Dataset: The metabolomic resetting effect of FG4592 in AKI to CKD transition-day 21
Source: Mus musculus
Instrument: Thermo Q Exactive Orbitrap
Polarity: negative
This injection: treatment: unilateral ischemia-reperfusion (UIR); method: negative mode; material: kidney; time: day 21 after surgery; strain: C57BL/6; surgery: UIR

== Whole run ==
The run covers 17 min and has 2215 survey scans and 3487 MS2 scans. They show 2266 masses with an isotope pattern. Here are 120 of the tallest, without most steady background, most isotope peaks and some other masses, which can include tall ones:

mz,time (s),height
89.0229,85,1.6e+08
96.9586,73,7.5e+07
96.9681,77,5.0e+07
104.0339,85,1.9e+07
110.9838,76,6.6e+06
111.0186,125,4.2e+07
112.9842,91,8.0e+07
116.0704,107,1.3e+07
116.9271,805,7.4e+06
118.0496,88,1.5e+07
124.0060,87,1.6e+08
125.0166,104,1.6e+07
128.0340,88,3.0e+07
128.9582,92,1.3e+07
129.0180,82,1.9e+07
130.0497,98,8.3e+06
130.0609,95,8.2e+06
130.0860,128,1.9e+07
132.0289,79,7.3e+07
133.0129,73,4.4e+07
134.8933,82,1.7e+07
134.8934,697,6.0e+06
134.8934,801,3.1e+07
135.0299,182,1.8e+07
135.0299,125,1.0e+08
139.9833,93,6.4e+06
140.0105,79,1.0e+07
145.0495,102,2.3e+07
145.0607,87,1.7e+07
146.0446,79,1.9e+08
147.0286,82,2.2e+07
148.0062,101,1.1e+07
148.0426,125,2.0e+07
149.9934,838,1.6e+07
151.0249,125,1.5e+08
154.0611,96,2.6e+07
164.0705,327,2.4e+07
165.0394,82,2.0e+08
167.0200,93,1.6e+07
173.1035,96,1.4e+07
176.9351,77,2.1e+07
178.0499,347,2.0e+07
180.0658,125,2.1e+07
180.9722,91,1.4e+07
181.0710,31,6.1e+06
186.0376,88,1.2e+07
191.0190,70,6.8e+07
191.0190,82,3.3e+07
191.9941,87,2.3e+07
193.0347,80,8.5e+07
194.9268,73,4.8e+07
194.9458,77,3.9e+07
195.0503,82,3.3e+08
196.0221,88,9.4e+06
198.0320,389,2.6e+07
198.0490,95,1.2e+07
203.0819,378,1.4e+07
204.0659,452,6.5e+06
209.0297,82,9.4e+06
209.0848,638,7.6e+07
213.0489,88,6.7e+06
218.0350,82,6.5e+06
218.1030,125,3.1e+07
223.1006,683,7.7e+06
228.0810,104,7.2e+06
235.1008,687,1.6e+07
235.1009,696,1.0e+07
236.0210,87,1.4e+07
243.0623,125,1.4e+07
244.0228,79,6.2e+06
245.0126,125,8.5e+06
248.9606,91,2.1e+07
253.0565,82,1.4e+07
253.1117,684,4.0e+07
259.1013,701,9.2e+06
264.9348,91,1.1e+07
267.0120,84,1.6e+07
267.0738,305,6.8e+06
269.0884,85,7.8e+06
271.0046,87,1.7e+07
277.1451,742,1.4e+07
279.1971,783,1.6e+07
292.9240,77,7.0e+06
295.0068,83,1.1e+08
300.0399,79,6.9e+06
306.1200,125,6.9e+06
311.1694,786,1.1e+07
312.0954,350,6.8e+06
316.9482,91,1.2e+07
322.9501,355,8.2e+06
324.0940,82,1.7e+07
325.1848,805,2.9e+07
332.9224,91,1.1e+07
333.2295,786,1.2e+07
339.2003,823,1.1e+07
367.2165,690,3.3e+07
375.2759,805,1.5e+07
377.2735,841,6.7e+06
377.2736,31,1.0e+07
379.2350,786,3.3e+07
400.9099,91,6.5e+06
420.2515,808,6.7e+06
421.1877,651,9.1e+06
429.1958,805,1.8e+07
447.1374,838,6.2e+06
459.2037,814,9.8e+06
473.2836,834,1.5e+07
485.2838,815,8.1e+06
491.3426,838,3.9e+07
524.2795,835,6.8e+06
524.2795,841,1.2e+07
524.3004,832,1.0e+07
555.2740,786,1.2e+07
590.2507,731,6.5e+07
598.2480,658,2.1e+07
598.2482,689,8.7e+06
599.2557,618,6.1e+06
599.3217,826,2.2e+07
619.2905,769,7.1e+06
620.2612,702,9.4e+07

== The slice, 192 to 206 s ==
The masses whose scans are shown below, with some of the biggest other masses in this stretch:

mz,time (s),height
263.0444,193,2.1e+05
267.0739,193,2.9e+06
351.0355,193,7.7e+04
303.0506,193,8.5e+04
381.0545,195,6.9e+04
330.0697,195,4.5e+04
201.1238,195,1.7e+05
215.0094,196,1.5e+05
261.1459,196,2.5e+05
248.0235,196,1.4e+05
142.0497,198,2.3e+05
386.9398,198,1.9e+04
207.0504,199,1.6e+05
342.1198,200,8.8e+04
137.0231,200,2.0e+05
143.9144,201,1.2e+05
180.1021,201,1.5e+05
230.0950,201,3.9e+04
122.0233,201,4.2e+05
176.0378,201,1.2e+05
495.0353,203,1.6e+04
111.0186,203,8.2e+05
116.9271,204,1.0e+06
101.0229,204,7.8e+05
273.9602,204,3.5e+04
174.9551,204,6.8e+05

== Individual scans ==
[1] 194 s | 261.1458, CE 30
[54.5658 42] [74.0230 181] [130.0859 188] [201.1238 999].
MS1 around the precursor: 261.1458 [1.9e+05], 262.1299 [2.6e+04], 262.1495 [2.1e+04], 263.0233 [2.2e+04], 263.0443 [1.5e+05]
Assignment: Tentative composition C11H21N2O5-. This ion alone may not settle the call.
Peaks: m/z 74.0230 C2H4NO2- | m/z 130.0859 C6H12NO2- | m/z 201.1238 C9H17N2O3- loss of C2H4O2

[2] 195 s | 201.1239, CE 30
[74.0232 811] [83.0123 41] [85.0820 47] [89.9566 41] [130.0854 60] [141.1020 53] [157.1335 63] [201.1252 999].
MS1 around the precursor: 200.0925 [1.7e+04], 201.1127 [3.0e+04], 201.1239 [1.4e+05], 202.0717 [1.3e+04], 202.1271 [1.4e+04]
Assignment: Comes out with scan 1, which has this ion among its fragments, so it may be a piece formed before the scan. From this scan alone: Tentative formulas, best first: C9H17N2O3-, score 0.88. If right, neutral C9H18N2O3, [M-H]-. If C9H17N2O3-: assigned product ions: 157.1335 C8H17N2O-, 141.1020 C7H13N2O-, 130.0854 C6H12NO2-, 83.0123 C4H3O2-, 74.0232 C2H4NO2-.

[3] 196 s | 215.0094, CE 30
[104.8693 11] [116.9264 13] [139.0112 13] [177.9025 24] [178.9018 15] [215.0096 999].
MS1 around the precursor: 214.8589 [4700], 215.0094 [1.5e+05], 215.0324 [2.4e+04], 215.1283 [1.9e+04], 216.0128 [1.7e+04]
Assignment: Likely inorganic or metal-containing ion.

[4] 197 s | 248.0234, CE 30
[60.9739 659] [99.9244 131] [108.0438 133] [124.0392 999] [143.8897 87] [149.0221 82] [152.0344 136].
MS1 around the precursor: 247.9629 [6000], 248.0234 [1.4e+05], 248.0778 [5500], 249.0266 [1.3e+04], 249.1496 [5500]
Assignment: Tentative formulas, best first: C8H10NO6S-, score 0.70. If right, neutral C8H11NO6S, [M-H]-. If C8H10NO6S-: assigned product ions: 152.0344 C7H6NO3-, 149.0221 C8H5O3-, 124.0392 C6H6NO2-, 108.0438 C6H6NO-, 60.9739 CHOS-.

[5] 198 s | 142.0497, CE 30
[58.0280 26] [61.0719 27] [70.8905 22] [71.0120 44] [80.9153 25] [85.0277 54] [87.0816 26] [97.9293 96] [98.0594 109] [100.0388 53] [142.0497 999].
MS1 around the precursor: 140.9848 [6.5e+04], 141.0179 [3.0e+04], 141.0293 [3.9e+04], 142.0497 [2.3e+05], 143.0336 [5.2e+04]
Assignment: Tentative composition C6H8NO3-. This scan alone may not settle the call.
Peaks: m/z 58.0280 C2H4NO- loss of C4H4O2 | m/z 71.0120 C3H3O2- loss of C3H5NO | m/z 85.0277 C4H5O2- loss of C2H3NO | m/z 98.0594 C5H8NO- loss of CO2 | m/z 100.0388 C4H6NO2- loss of C2H2O | m/z 142.0497 precursor

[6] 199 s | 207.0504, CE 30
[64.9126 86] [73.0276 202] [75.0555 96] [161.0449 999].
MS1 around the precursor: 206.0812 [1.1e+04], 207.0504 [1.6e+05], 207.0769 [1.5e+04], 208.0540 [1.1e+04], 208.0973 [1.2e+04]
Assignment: Ion formula C7H11O7-; adduct and structure open. This scan alone may not settle the call.
Peaks: m/z 73.0276 C3H5O2- | m/z 161.0449 C6H9O5- loss of CH2O2

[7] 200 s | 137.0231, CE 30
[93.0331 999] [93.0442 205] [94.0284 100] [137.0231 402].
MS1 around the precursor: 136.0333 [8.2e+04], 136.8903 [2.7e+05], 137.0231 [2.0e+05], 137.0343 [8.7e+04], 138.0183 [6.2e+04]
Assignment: Tentative formulas, best first: C7H5O3-, score 0.78. If right, neutral C7H6O3, [M-H]-. Precursor loses CO2 to 93.0331. The spectrum may be mixed.

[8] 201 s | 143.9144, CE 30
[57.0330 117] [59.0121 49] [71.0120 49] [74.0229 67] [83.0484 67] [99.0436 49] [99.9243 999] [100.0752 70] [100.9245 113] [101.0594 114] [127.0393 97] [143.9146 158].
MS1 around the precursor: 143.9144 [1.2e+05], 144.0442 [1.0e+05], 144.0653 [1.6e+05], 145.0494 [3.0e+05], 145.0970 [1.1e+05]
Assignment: Precursor loses CO2 to 99.9243. The spectrum may be mixed.

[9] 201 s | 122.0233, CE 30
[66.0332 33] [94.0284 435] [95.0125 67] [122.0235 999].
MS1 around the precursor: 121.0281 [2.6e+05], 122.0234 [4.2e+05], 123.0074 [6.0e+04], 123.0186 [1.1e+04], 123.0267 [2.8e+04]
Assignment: Likely formula C6H5NO2 ([M-H]-, ion C6H4NO2-).
Peaks: m/z 66.0332 C4H4N- loss of C2O2 | m/z 94.0284 C5H4NO- loss of CO | m/z 95.0125 C5H3O2- loss of HCN | m/z 122.0235 precursor

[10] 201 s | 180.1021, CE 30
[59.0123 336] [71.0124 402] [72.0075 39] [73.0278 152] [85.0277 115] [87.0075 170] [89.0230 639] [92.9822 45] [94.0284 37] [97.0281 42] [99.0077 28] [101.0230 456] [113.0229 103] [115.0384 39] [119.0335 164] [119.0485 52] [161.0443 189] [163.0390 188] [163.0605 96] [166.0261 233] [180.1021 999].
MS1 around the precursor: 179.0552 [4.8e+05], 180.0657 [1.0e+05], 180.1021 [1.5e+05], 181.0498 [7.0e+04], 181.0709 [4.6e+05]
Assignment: Fragments with one fitting formula: 73.0278 C3H5O2-, 72.0075 C2H2NO2-, 71.0124 C3H3O2-, 59.0123 C2H3O2-. The spectrum may be mixed.

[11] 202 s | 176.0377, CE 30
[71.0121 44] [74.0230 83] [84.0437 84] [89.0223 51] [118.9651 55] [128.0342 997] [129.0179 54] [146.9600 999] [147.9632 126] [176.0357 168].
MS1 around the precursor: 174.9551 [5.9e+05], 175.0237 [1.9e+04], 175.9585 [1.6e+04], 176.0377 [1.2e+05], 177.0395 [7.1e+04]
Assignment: Precursor loses CH4S to 128.0342. Fragments with one fitting formula: 89.0223 C3H5O3-, 74.0230 C2H4NO2-.

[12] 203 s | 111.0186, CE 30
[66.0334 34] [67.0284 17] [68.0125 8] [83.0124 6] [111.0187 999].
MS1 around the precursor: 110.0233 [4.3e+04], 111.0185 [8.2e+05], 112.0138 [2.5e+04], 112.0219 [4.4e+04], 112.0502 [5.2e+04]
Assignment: Likely formula C4H4N2O2 ([M-H]-, ion C4H3N2O2-).

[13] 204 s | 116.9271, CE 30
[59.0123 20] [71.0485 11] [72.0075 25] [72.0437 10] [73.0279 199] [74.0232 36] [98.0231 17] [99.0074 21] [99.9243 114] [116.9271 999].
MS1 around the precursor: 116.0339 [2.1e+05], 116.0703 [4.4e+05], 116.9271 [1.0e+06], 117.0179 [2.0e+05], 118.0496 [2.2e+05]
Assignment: Unassigned.

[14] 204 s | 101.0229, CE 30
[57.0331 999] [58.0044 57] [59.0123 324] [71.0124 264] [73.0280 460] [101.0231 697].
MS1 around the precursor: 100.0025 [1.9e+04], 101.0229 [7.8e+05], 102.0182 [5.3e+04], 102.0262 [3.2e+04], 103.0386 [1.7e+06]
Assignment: Ion formula C4H5O3-; adduct and structure open. This scan alone may not settle the call.
Peaks: m/z 57.0331 C3H5O- loss of CO2 | m/z 59.0123 C2H3O2- loss of C2H2O | m/z 71.0124 C3H3O2- loss of CH2O | m/z 73.0280 C3H5O2- loss of CO | m/z 101.0231 precursor

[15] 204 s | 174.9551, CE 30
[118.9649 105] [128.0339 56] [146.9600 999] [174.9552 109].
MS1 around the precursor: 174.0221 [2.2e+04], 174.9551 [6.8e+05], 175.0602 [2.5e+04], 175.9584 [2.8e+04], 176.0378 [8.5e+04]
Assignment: Likely inorganic or metal-containing ion.

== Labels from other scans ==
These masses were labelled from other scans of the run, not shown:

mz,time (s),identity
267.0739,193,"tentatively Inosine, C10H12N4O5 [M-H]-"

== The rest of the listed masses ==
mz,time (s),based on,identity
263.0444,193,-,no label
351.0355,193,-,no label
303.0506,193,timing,probably [M+Cl]- of the molecule that gives 267.0739 (tentatively Inosine)
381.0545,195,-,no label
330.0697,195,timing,probably [M+NO3]- of the molecule that gives 267.0739 (tentatively Inosine)
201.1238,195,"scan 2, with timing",probably an in-source fragment of the molecule that gives 261.1459 (tentatively C11H21N2O5-)
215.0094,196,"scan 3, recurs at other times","probably an inorganic or metal-containing ion (perhaps background, or a peak's tail)"
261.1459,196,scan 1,tentatively C11H21N2O5-
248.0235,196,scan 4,no label
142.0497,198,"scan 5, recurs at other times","tentatively C6H8NO3- (perhaps background, or a peak's tail)"
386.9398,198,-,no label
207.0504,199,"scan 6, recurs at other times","probably C7H11O7- (perhaps background, or a peak's tail)"
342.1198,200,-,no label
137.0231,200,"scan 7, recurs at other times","no label (perhaps background, or a peak's tail)"
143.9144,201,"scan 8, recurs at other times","no label (perhaps background, or a peak's tail)"
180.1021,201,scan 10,no label
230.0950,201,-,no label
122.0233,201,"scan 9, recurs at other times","probably C6H5NO2 [M-H]- (perhaps background, or a peak's tail)"
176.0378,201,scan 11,no label
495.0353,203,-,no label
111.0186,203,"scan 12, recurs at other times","probably C4H4N2O2 [M-H]- (perhaps background, or a peak's tail)"
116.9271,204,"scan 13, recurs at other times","no label (perhaps background, or a peak's tail)"
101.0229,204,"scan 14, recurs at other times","probably C4H5O3- (perhaps background, or a peak's tail)"
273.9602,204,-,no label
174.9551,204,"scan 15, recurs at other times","probably an inorganic or metal-containing ion (perhaps background, or a peak's tail)"

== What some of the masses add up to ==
- At 193 s, 3 masses probably come from one molecule, tentatively Inosine (C10H12N4O5): 267.0739 [M-H]-, 303.0506 [M+Cl]- and 330.0697 [M+NO3]-.